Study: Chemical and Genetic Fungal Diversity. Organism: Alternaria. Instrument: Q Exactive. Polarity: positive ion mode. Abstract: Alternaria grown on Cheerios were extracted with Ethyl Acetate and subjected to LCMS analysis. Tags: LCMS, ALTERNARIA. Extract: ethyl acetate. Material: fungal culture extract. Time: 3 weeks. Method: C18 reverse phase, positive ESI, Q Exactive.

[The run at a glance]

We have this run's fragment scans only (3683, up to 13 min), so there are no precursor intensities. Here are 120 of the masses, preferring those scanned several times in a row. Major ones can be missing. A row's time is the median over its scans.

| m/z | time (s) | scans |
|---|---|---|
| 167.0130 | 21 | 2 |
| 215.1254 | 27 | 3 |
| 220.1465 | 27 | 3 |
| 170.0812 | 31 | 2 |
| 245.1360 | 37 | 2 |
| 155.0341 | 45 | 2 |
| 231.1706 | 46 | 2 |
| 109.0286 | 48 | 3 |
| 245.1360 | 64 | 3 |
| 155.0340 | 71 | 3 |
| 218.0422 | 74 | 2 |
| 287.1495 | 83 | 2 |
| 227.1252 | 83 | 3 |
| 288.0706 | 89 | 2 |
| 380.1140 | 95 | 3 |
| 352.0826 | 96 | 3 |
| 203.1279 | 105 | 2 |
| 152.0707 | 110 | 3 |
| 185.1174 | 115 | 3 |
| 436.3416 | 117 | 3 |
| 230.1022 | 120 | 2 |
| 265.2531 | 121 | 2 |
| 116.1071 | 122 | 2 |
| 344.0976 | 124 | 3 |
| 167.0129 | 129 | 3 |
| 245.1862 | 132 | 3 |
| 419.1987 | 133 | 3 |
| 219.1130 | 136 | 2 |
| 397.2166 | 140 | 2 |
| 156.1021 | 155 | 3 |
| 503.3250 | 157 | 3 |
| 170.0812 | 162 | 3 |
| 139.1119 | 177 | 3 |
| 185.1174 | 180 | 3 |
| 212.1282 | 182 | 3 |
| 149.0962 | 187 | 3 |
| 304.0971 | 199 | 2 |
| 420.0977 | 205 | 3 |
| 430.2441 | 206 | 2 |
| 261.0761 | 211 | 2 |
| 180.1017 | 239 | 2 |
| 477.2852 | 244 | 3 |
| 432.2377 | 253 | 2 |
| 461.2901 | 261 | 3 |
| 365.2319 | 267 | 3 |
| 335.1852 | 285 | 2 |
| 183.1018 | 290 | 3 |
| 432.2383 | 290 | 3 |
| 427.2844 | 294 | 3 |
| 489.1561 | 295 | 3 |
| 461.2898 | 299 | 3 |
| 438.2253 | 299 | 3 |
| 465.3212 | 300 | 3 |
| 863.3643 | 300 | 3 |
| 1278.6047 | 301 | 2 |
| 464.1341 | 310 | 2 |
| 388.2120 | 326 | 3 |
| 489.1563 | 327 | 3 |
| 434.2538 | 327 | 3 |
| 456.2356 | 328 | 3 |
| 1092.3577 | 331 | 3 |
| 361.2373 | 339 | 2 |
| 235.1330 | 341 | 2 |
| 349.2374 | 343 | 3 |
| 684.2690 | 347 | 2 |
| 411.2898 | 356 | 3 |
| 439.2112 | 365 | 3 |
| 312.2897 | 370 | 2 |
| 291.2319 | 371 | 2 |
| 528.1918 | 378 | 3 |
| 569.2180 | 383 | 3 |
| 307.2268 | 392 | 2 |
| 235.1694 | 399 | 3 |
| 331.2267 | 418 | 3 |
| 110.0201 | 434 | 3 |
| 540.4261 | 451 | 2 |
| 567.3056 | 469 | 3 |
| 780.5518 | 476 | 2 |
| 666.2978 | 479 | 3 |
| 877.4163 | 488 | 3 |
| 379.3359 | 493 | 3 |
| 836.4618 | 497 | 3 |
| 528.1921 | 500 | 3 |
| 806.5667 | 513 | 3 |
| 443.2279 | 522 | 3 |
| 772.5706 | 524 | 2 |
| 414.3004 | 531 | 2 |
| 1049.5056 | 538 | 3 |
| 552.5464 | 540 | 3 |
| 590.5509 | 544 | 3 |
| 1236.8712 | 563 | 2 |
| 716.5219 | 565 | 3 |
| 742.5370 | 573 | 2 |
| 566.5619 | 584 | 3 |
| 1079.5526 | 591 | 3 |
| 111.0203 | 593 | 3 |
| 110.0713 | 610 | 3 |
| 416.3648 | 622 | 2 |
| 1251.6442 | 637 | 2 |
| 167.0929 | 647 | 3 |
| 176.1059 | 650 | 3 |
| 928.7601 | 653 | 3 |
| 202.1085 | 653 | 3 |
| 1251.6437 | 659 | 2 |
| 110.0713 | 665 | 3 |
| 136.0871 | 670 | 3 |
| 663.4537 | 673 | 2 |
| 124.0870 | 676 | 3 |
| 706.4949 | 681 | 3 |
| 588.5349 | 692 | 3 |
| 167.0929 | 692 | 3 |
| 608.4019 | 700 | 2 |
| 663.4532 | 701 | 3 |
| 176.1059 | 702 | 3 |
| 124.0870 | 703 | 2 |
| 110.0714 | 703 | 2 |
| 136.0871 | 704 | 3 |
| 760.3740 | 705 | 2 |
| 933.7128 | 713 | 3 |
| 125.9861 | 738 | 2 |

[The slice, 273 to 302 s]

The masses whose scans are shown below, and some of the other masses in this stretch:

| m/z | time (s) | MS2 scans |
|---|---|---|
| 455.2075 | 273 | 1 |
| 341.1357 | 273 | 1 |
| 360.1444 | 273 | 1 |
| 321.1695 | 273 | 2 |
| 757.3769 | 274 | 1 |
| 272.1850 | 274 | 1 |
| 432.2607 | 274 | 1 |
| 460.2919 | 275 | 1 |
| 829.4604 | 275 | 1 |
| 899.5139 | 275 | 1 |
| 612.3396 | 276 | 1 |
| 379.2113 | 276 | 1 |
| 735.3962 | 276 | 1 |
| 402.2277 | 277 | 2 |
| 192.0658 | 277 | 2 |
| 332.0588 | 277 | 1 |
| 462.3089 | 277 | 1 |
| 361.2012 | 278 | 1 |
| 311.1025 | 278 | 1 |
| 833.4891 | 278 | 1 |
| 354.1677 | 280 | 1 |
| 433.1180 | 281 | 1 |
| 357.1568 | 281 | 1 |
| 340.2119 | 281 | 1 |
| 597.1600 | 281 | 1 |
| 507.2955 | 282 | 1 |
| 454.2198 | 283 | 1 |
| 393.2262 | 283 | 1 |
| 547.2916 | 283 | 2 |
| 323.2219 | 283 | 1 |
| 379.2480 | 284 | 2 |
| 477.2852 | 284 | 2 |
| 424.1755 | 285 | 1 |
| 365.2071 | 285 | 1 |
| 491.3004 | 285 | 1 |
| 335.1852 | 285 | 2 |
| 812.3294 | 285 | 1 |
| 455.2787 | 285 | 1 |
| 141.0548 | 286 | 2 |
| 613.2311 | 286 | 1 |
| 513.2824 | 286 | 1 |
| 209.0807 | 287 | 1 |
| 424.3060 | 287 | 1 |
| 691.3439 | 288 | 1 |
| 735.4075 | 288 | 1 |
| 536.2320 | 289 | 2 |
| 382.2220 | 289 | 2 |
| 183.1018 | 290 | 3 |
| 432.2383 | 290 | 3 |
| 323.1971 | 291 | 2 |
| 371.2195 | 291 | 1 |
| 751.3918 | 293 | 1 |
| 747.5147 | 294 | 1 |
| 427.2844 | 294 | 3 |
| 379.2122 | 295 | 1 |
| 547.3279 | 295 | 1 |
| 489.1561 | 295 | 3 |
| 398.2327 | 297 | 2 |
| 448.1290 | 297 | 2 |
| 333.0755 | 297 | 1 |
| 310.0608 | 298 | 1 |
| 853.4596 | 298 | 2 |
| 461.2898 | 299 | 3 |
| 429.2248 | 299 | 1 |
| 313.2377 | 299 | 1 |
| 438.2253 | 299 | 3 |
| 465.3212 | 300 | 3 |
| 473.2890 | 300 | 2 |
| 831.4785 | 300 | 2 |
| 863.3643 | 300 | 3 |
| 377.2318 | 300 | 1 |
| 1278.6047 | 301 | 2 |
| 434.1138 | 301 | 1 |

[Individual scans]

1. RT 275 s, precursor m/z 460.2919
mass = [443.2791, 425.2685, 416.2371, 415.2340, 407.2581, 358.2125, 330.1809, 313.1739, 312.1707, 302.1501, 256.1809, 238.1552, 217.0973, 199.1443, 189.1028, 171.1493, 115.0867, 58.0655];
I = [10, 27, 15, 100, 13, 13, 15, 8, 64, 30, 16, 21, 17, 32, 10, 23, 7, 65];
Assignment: Neutral losses: C2H7N to 415.2340. Small ions: 171.1493 C9H19N2O+, 115.0867 C5H11N2O+, 58.0655 C3H8N+. Candidate ion formulas, none certain: C24H38N5O4+ 0.18.

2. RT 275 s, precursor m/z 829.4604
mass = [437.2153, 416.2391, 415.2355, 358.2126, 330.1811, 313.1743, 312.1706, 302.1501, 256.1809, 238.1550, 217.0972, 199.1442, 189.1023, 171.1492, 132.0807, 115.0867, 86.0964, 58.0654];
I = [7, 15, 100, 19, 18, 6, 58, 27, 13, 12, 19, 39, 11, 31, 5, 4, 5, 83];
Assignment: Best ion formula, uncertain: C44H61N8O8+. Confidence 0.81.
Peaks: m/z 58.0654 C3H8N+ | m/z 86.0964 C5H12N+ | m/z 115.0867 C5H11N2O+ | m/z 132.0807 C9H10N+ | m/z 171.1492 C9H19N2O+ | m/z 189.1023 C11H13N2O+ | m/z 199.1442 C10H19N2O2+ | m/z 217.0972 C12H13N2O2+ | m/z 238.1550 C12H20N3O2+ | m/z 256.1809 C16H22N3+ | m/z 302.1501 C16H20N3O3+ | m/z 312.1706 C18H22N3O2+ | m/z 330.1811 C18H24N3O3+ | m/z 358.2126 C20H28N3O3+ | m/z 437.2153 C19H29N6O6+

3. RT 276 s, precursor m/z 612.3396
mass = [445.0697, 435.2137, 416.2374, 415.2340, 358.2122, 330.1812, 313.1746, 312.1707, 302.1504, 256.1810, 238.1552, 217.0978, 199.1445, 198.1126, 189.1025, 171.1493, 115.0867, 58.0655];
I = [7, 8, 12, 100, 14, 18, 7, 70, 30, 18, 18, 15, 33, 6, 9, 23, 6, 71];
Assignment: Small ions: 171.1493 C9H19N2O+, 115.0867 C5H11N2O+, 58.0655 C3H8N+. Candidate ion formulas, none certain: C32H46N5O7+ 0.16.

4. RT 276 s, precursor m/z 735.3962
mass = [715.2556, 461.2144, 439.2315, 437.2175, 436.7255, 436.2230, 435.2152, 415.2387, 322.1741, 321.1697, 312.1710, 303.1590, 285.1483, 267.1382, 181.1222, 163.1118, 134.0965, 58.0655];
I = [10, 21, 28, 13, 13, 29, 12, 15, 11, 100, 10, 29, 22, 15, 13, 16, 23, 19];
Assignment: Small ions: 163.1118 C11H15O+, 134.0965 C9H12N+, 58.0655 C3H8N+.

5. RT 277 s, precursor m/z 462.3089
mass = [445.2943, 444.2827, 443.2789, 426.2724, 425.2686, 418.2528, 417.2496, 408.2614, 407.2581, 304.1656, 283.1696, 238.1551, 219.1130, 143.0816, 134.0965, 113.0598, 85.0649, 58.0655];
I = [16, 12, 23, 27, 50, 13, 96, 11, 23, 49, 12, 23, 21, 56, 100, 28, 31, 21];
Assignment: Small ions: 143.0816 C6H11N2O2+, 134.0965 C9H12N+, 113.0598 C6H9O2+, 85.0649 C5H9O+, 58.0655 C3H8N+.

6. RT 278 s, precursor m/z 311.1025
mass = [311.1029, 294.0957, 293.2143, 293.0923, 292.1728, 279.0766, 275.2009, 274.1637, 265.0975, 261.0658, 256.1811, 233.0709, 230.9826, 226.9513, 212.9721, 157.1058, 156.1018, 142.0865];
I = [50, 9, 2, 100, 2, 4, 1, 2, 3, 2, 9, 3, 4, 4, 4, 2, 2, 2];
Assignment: Likely formula C17H14N2O4 ([M+H]+, ion C17H15N2O4+). Confidence 0.86.
Candidates for C17H14N2O4 [M+H]+, with the chance of each: COc1cc(C=Cc2nc3c(C(=O)O)cccc3[nH]2)ccc1O, p=41% | something else, p=59%
Peaks: m/z 293.0923 C17H13N2O3+ (H2O lost) | m/z 311.1029 C17H15N2O4+ precursor

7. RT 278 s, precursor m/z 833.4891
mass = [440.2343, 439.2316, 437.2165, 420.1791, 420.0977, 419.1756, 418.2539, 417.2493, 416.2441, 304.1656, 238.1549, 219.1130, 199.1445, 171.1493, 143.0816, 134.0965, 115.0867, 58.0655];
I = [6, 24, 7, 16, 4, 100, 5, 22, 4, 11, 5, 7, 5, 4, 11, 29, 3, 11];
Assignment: Best ion formula, uncertain: C44H65N8O8+. Confidence 0.54.
Peaks: m/z 58.0655 C3H8N+ | m/z 134.0965 C9H12N+ | m/z 143.0816 C6H11N2O2+ | m/z 171.1493 C9H19N2O+ | m/z 199.1445 C10H19N2O2+ | m/z 219.1130 C12H15N2O2+ | m/z 238.1549 C12H20N3O2+ | m/z 304.1656 C16H22N3O3+ | m/z 419.1756 C28H23N2O2+ | m/z 420.0977 C25H14N3O4+ | m/z 437.2165 C23H33O8+

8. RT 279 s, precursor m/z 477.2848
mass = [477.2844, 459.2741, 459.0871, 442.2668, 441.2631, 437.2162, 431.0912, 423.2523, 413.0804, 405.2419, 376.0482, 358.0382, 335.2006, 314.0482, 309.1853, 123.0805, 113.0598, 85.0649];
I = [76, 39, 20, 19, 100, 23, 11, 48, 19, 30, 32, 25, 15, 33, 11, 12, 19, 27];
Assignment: Likely formula C27H40O7 ([M+H]+, ion C27H41O7+). Confidence 0.75.
Peaks: m/z 85.0649 C5H9O+ | m/z 113.0598 C6H9O2+ | m/z 123.0805 C8H11O+ | m/z 405.2419 C27H33O3+ | m/z 423.2523 C27H35O4+ (3 H2O lost) | m/z 441.2631 C27H37O5+ (2 H2O lost) | m/z 459.2741 C27H39O6+ (H2O lost) | m/z 477.2844 C27H41O7+ precursor

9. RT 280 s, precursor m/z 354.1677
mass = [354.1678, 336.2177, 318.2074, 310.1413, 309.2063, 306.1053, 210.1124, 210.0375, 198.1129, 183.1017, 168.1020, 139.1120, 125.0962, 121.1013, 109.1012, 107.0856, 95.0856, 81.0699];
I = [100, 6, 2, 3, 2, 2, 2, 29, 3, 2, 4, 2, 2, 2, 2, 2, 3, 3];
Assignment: Best ion formula, uncertain: C19H25NNaO4+. This ion alone may not settle the call.

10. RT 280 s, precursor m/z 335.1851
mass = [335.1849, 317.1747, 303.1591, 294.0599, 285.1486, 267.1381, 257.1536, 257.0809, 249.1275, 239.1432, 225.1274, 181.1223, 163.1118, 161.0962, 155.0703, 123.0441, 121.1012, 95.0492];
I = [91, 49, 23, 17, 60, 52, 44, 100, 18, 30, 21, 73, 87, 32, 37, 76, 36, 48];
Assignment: Likely formula C19H26O5 ([M+H]+, ion C19H27O5+). Confidence 0.95.
Candidates for C19H26O5 [M+H]+, with the chance of each: Methyl nortricycloalternarate, COC(=O)CCC(C)C1=CCC2(C)OC3=C(CC12)C(=O)CCC3O, p=6% | COC1CCC(=O)C2=C1OC1(C)CC=C(C(C)CCC(=O)O)C1C2 (in silico), p=4% | something else, p=90%
Peaks: m/z 95.0492 C6H7O+ | m/z 121.1012 C9H13+ | m/z 123.0441 C7H7O2+ | m/z 155.0703 C8H11O3+ | m/z 161.0962 C11H13O+ | m/z 163.1118 C11H15O+ | m/z 181.1223 C11H17O2+ | m/z 225.1274 C16H17O+ | m/z 239.1432 C17H19O+ | m/z 249.1275 C18H17O+ | m/z 257.1536 C17H21O2+ (C2H6O3 lost) | m/z 267.1381 C18H19O2+ | m/z 285.1486 C18H21O3+ | m/z 303.1591 C18H23O4+ (CH4O lost) | m/z 317.1747 C19H25O4+ (H2O lost) | m/z 335.1849 C19H27O5+ precursor

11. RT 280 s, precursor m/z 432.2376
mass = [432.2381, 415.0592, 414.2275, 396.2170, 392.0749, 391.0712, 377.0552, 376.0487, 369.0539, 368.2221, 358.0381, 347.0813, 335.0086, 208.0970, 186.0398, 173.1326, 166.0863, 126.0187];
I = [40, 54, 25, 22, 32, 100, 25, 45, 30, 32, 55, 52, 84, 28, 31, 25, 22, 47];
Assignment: The ion is C24H34NO6+. A better scan would help confirm this. Some main peaks are unassigned, so the spectrum may be mixed.

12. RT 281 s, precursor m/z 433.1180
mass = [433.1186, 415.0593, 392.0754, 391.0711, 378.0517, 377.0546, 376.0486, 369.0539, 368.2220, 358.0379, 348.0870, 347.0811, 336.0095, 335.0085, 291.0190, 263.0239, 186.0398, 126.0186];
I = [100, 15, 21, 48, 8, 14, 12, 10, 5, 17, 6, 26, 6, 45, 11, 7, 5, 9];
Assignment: Neutral losses: C3H6 to 391.0711, C4H8 to 377.0546. Small ions: 126.0186 C5H4NO3+. Candidate ion formulas, none certain: C27H17N2O4+ 0.33.

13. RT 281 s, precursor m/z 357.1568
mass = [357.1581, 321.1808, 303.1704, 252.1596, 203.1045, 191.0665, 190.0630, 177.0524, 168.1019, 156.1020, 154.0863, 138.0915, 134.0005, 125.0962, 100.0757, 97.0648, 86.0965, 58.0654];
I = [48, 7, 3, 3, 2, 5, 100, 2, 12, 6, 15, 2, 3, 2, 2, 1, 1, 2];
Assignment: Small ions: 156.1020 C8H14NO2+, 154.0863 C8H12NO2+.

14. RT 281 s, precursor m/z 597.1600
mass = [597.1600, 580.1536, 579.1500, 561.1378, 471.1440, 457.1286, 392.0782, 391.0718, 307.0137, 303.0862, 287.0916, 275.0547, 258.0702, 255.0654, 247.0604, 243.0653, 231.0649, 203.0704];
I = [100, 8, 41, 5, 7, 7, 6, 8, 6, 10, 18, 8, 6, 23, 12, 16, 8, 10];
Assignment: Likely formula C30H28O13 ([M+H]+, ion C30H29O13+). Confidence 0.86.
Peaks: m/z 203.0704 C12H11O3+ | m/z 231.0649 C13H11O4+ | m/z 243.0653 C14H11O4+ | m/z 247.0604 C13H11O5+ | m/z 255.0654 C15H11O4+ | m/z 275.0547 C14H11O6+ | m/z 287.0916 C16H15O5+ | m/z 303.0862 C16H15O6+ | m/z 457.1286 C27H21O7+ | m/z 471.1440 C28H23O7+ | m/z 561.1378 C30H25O11+ (2 H2O lost) | m/z 579.1500 C30H27O12+ (H2O lost) | m/z 597.1600 C30H29O13+ precursor

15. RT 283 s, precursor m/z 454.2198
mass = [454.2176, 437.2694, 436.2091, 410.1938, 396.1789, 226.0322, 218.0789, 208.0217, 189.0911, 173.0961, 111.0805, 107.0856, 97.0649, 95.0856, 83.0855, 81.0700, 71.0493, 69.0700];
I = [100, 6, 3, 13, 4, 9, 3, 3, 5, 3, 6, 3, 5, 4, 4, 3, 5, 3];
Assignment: Likely formula C24H33NO6 ([M+Na]+, ion C24H33NNaO6+). Confidence 0.89.
Peaks: m/z 69.0700 C5H9+ | m/z 71.0493 C4H7O+ | m/z 81.0700 C6H9+ | m/z 83.0855 C6H11+ | m/z 95.0856 C7H11+ | m/z 97.0649 C6H9O+ | m/z 107.0856 C8H11+ | m/z 111.0805 C7H11O+ | m/z 173.0961 C12H13O+ | m/z 189.0911 C12H13O2+ | m/z 208.0217 C7H7NNaO5+ | m/z 218.0789 C10H13NNaO3+ | m/z 226.0322 C7H9NNaO6+ | m/z 396.1789 C21H27NNaO5+ (C3H6O lost) | m/z 410.1938 C22H29NNaO5+ (C2H4O lost) | m/z 436.2091 C24H31NNaO5+ (H2O lost) | m/z 454.2176 C24H33NNaO6+ precursor

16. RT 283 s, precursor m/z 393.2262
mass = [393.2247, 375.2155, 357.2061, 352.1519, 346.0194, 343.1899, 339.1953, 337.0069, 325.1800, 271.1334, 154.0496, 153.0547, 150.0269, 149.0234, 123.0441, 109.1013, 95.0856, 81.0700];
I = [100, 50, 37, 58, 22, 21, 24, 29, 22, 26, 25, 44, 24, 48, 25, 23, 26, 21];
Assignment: Neutral losses: H2O to 375.2155, 2 H2O to 357.2061, 3 H2O to 339.1953. Small ions: 154.0496 C7H8NO3+, 153.0547 C8H9O3+, 123.0441 C7H7O2+, 109.1013 C8H13+, 95.0856 C7H11+, 81.0700 C6H9+.

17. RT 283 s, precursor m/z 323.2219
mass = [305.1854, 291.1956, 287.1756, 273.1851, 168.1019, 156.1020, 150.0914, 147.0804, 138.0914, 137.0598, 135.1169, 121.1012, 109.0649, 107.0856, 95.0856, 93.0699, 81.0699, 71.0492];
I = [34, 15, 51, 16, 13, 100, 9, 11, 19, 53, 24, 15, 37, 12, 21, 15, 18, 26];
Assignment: Best ion formula, uncertain: C19H31O4+. Confidence 0.56.
Peaks: m/z 71.0492 C4H7O+ | m/z 81.0699 C6H9+ | m/z 93.0699 C7H9+ | m/z 95.0856 C7H11+ | m/z 107.0856 C8H11+ | m/z 109.0649 C7H9O+ | m/z 121.1012 C9H13+ | m/z 135.1169 C10H15+ | m/z 137.0598 C8H9O2+ | m/z 147.0804 C10H11O+ | m/z 273.1851 C18H25O2+ | m/z 291.1956 C18H27O3+ (CH4O lost)

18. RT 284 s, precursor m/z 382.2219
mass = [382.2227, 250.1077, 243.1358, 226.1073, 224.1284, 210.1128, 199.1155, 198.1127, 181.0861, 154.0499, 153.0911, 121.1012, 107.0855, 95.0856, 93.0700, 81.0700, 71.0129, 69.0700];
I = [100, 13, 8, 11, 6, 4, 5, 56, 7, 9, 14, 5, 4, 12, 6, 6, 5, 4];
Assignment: Best ion formula, uncertain: C20H32NO6+. A better scan would help confirm this. Confidence 0.68.
Peaks: m/z 69.0700 C5H9+ | m/z 71.0129 C3H3O2+ | m/z 81.0700 C6H9+ | m/z 93.0700 C7H9+ | m/z 95.0856 C7H11+ | m/z 107.0855 C8H11+ | m/z 121.1012 C9H13+ | m/z 153.0911 C9H13O2+ | m/z 154.0499 C7H8NO3+ | m/z 181.0861 C10H13O3+ | m/z 198.1127 C10H16NO3+ | m/z 210.1128 C11H16NO3+ | m/z 224.1284 C12H18NO3+ | m/z 226.1073 C11H16NO4+ | m/z 250.1077 C13H16NO4+ | m/z 382.2227 C20H32NO6+ precursor

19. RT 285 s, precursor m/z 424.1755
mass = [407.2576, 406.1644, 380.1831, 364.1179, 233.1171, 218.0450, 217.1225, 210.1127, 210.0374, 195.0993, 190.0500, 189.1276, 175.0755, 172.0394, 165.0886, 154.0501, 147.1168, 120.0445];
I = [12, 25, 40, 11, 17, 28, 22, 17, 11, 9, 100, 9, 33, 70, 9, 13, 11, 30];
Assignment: Likely formula C24H25NO6 ([M+H]+, ion C24H26NO6+). Confidence 0.85.
Peaks: m/z 120.0445 C7H6NO+ | m/z 147.1168 C11H15+ | m/z 154.0501 C7H8NO3+ | m/z 172.0394 C10H6NO2+ | m/z 175.0755 C11H11O2+ | m/z 189.1276 C13H17O+ | m/z 190.0500 C10H8NO3+ | m/z 210.1127 C11H16NO3+ | m/z 217.1225 C14H17O2+ | m/z 218.0450 C11H8NO4+ | m/z 233.1171 C14H17O3+ | m/z 364.1179 C21H18NO5+ (C3H8O lost) | m/z 406.1644 C24H24NO5+ (H2O lost)

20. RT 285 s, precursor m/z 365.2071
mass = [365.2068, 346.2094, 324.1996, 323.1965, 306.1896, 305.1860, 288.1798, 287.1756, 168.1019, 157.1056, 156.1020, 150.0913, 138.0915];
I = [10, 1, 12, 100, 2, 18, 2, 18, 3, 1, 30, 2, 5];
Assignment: Best ion formula, uncertain: C19H29N2O5+. Confidence 0.53.
Peaks: m/z 138.0915 C8H12NO+ | m/z 156.1020 C8H14NO2+ | m/z 287.1756 C17H23N2O2+ (C2H6O3 lost) | m/z 305.1860 C17H25N2O3+ (C2H4O2 lost) | m/z 323.1965 C17H27N2O4+ (C2H2O lost) | m/z 365.2068 C19H29N2O5+ precursor

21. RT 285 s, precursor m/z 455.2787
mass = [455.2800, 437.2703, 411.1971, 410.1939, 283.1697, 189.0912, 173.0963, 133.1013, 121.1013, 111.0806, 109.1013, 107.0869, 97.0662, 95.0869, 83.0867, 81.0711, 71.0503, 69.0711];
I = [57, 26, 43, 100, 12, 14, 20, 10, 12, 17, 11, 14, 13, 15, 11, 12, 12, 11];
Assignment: The ion is C28H39O5+. A better scan would help confirm this.

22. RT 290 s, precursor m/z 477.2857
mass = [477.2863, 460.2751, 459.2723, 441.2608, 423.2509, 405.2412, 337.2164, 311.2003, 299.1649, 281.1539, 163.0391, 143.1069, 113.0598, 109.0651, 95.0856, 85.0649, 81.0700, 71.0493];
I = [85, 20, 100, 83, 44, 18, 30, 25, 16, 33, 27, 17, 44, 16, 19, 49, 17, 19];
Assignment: The ion is C27H41O7+. Confidence 0.97.
Peaks: m/z 71.0493 C4H7O+ | m/z 81.0700 C6H9+ | m/z 85.0649 C5H9O+ | m/z 95.0856 C7H11+ | m/z 109.0651 C7H9O+ | m/z 113.0598 C6H9O2+ | m/z 143.1069 C8H15O2+ | m/z 163.0391 C9H7O3+ | m/z 299.1649 C19H23O3+ | m/z 311.2003 C21H27O2+ | m/z 405.2412 C27H33O3+ | m/z 477.2863 C27H41O7+ precursor

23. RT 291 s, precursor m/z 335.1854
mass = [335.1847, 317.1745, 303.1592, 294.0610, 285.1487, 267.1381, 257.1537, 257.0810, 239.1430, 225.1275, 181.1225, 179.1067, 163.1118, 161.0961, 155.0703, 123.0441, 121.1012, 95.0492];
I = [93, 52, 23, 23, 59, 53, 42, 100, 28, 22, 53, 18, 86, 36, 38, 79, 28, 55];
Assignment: Likely formula C19H26O5 ([M+H]+, ion C19H27O5+). Confidence 0.94.
Candidates for C19H26O5 [M+H]+, with the chance of each: Methyl nortricycloalternarate, COC(=O)CCC(C)C1=CCC2(C)OC3=C(CC12)C(=O)CCC3O, p=6% | COC1CCC(=O)C2=C1OC1(C)CC=C(C(C)CCC(=O)O)C1C2 (in silico), p=4% | something else, p=90%
Peaks: m/z 95.0492 C6H7O+ | m/z 121.1012 C9H13+ | m/z 123.0441 C7H7O2+ | m/z 155.0703 C8H11O3+ | m/z 161.0961 C11H13O+ | m/z 163.1118 C11H15O+ | m/z 179.1067 C11H15O2+ | m/z 181.1225 C11H17O2+ | m/z 225.1275 C16H17O+ | m/z 239.1430 C17H19O+ | m/z 257.1537 C17H21O2+ (C2H6O3 lost) | m/z 267.1381 C18H19O2+ | m/z 285.1487 C18H21O3+ | m/z 303.1592 C18H23O4+ (CH4O lost) | m/z 317.1745 C19H25O4+ (H2O lost) | m/z 335.1847 C19H27O5+ precursor

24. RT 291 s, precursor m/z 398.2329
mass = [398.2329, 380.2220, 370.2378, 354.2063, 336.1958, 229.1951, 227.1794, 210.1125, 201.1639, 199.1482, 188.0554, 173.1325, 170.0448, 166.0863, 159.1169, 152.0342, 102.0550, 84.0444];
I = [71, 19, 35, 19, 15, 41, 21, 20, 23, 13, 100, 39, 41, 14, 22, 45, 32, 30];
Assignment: Likely formula C24H31NO4 ([M+H]+, ion C24H32NO4+). Confidence 0.92. Likely class: Pyrrolines.
Candidates for C24H31NO4 [M+H]+, with the chance of each: Altercrasin E, CC=CC1C=C2C=CC3CC(C)CCC3C2(C)C(=O)C12C(=O)NC(C(C)O)C2=O, p=15% | CC=CC=CC1C=CC2CC(C)C=CC2C1(C)C(O)=C1C(=O)NC(C(C)O)C1=O (in silico), p=10% | something else, p=75%
Peaks: m/z 84.0444 C4H6NO+ | m/z 102.0550 C4H8NO2+ | m/z 152.0342 C7H6NO3+ | m/z 159.1169 C12H15+ | m/z 166.0863 C9H12NO2+ | m/z 170.0448 C7H8NO4+ | m/z 173.1325 C13H17+ | m/z 199.1482 C15H19+ | m/z 201.1639 C15H21+ | m/z 210.1125 C11H16NO3+ | m/z 227.1794 C17H23+ | m/z 229.1951 C17H25+ | m/z 336.1958 C22H26NO2+ (C2H6O2 lost) | m/z 354.2063 C22H28NO3+ (C2H4O lost) | m/z 370.2378 C23H32NO3+ (CO lost) | m/z 380.2220 C24H30NO3+ (H2O lost) | m/z 398.2329 C24H32NO4+ precursor

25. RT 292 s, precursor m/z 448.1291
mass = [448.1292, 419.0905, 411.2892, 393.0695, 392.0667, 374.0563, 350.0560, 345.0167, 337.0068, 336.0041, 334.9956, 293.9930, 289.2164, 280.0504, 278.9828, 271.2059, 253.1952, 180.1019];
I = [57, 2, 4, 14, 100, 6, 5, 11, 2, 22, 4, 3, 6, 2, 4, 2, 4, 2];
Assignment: Reads as metal adduct ion. Confidence 0.50.

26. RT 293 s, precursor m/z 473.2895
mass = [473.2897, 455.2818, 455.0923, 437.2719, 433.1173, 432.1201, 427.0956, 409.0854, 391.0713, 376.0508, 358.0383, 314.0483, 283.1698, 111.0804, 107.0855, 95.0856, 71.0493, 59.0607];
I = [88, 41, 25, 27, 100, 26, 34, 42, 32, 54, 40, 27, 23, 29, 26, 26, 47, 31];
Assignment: Small ions: 111.0804 C7H11O+, 107.0855 C8H11+, 95.0856 C7H11+, 71.0493 C4H7O+, 59.0607 C2H7N2+.

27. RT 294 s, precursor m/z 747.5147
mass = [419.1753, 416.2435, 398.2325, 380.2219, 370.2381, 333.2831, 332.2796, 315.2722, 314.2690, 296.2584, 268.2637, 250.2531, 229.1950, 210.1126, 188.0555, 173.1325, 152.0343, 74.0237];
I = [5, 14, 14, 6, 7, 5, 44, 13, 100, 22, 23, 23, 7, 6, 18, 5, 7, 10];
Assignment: Small ions: 173.1325 C13H17+, 74.0237 C2H4NO2+. Candidate ion formulas, none certain: C42H71N2O9+ 0.31.

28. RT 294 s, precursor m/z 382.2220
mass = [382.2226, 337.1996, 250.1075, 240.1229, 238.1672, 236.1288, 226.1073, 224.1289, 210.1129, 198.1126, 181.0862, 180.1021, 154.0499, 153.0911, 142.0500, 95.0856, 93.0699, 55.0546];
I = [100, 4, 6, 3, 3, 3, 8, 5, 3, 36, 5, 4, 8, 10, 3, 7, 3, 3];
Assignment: Best ion formula, uncertain: C20H32NO6+. A better scan would help confirm this. Confidence 0.67.
Peaks: m/z 55.0546 C4H7+ | m/z 93.0699 C7H9+ | m/z 95.0856 C7H11+ | m/z 142.0500 C6H8NO3+ | m/z 153.0911 C9H13O2+ | m/z 154.0499 C7H8NO3+ | m/z 180.1021 C10H14NO2+ | m/z 181.0862 C10H13O3+ | m/z 198.1126 C10H16NO3+ | m/z 210.1129 C11H16NO3+ | m/z 224.1289 C12H18NO3+ | m/z 226.1073 C11H16NO4+ | m/z 236.1288 C13H18NO3+ | m/z 240.1229 C12H18NO4+ | m/z 250.1075 C13H16NO4+ | m/z 382.2226 C20H32NO6+ precursor

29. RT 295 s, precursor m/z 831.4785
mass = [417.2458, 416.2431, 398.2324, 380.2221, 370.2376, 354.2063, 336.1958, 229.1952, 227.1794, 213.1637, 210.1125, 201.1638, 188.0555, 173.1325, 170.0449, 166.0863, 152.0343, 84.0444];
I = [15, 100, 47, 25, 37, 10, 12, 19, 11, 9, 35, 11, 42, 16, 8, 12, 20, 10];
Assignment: Best ion formula, uncertain: C48H67N2O10+. Confidence 0.81.
Peaks: m/z 84.0444 C4H6NO+ | m/z 152.0343 C7H6NO3+ | m/z 166.0863 C9H12NO2+ | m/z 170.0449 C7H8NO4+ | m/z 173.1325 C13H17+ | m/z 188.0555 C7H10NO5+ | m/z 201.1638 C15H21+ | m/z 210.1125 C11H16NO3+ | m/z 213.1637 C16H21+ | m/z 227.1794 C17H23+ | m/z 229.1952 C17H25+ | m/z 336.1958 C22H26NO2+ | m/z 354.2063 C22H28NO3+ | m/z 370.2376 C23H32NO3+ | m/z 380.2221 C24H30NO3+ | m/z 398.2324 C24H32NO4+ | m/z 416.2431 C24H34NO5+

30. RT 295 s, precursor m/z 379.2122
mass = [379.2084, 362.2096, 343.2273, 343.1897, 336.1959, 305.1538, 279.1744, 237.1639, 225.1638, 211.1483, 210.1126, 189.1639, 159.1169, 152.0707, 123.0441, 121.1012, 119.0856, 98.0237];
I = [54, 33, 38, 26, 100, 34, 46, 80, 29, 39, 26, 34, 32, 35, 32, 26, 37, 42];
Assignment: Candidate ion formulas, none certain: C22H27N4O2+ 0.54. The first would be C22H26N4O2 as [M+H]+. Under C22H27N4O2+: fragment formulas: 279.1744 C20H23O+, 237.1639 C18H21+, 225.1638 C17H21+, 211.1483 C16H19+, 189.1639 C14H21+, 159.1169 C12H15+, 152.0707 C8H10NO2+, 123.0441 C7H7O2+, 121.1012 C9H13+, 119.0856 C9H11+, 98.0237 C4H4NO2+.

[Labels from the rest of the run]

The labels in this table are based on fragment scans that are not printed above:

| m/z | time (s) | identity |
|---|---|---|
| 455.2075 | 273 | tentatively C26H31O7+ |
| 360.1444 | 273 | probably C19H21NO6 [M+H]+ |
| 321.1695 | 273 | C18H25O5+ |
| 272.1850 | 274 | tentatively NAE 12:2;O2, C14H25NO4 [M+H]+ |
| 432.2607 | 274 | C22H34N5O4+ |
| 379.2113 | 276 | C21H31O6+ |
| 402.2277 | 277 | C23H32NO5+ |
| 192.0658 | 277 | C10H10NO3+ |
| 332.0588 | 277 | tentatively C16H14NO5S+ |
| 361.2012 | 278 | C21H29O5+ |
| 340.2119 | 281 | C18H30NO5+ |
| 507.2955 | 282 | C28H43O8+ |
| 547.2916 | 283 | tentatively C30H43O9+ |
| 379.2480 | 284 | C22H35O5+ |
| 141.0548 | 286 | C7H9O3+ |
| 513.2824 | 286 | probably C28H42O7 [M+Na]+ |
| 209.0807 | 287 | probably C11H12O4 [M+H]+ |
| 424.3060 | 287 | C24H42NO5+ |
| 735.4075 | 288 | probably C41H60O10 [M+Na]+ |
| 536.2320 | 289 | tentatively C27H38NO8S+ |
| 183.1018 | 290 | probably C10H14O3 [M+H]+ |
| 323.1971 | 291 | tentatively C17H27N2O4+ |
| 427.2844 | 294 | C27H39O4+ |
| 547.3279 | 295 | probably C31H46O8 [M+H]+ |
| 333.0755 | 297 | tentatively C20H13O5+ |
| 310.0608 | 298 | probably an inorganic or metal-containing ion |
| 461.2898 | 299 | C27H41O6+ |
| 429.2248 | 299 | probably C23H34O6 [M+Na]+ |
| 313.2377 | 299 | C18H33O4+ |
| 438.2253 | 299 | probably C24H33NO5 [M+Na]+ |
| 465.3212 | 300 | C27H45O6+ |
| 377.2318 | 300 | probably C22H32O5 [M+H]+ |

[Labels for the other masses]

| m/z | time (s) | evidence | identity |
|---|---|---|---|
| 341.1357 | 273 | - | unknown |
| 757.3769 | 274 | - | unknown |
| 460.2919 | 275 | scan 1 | unknown |
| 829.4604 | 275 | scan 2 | tentatively C44H61N8O8+ |
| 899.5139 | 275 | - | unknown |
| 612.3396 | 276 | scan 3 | unknown |
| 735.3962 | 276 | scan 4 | unknown |
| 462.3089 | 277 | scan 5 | unknown |
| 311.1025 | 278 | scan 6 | probably C17H14N2O4 [M+H]+ |
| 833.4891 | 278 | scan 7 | tentatively C44H65N8O8+ |
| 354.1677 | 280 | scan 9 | tentatively C19H25NNaO4+ |
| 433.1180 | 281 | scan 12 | unknown |
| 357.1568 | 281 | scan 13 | unknown |
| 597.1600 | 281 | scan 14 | probably C30H28O13 [M+H]+ |
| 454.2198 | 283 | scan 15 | probably C24H33NO6 [M+Na]+ |
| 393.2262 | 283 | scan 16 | unknown |
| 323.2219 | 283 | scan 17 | tentatively C19H31O4+ |
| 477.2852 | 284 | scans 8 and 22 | probably C27H40O7 [M+H]+ |
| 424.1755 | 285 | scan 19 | probably C24H25NO6 [M+H]+ |
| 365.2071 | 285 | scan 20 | tentatively C19H29N2O5+ |
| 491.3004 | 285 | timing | probably [M+H]+ of the molecule that gives 513.2824 (C28H42O7) |
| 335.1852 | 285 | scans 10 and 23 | probably C19H26O5 [M+H]+ |
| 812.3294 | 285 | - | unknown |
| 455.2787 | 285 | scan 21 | probably C28H39O5+ |
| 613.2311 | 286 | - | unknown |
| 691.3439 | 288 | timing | probably [2M+Na]+ of the molecule that gives 335.1852 (C19H26O5) |
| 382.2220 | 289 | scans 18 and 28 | tentatively C20H32NO6+ |
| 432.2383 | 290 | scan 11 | probably C24H34NO6+ (the spectrum may be mixed) |
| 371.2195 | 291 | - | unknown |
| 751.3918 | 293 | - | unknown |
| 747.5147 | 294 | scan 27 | unknown |
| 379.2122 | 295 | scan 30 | unknown |
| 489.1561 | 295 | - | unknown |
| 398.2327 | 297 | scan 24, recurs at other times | probably C24H31NO4 [M+H]+ (perhaps background, or a peak's tail) |
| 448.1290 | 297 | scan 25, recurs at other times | probably a metal adduct ion (perhaps background, or a peak's tail) |
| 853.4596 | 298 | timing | probably [2M+Na]+ of the molecule that gives 438.2253 (C24H33NO5) |
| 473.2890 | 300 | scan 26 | unknown |
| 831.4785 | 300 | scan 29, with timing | probably [2M+H]+ of the molecule that gives 438.2253 (C24H33NO5) |
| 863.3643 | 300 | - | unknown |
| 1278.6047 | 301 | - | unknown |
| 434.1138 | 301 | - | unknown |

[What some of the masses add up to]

- At 285 s, 2 masses probably come from one molecule, C19H26O5: 335.1852 [M+H]+ and 691.3439 [2M+Na]+.
- At 286 s, 2 masses probably come from one molecule, C28H42O7: 513.2824 [M+Na]+ and 491.3004 [M+H]+.
- At 299 s, 3 masses probably come from one molecule, C24H33NO5: 438.2253 [M+Na]+, 831.4785 [2M+H]+ and 853.4596 [2M+Na]+.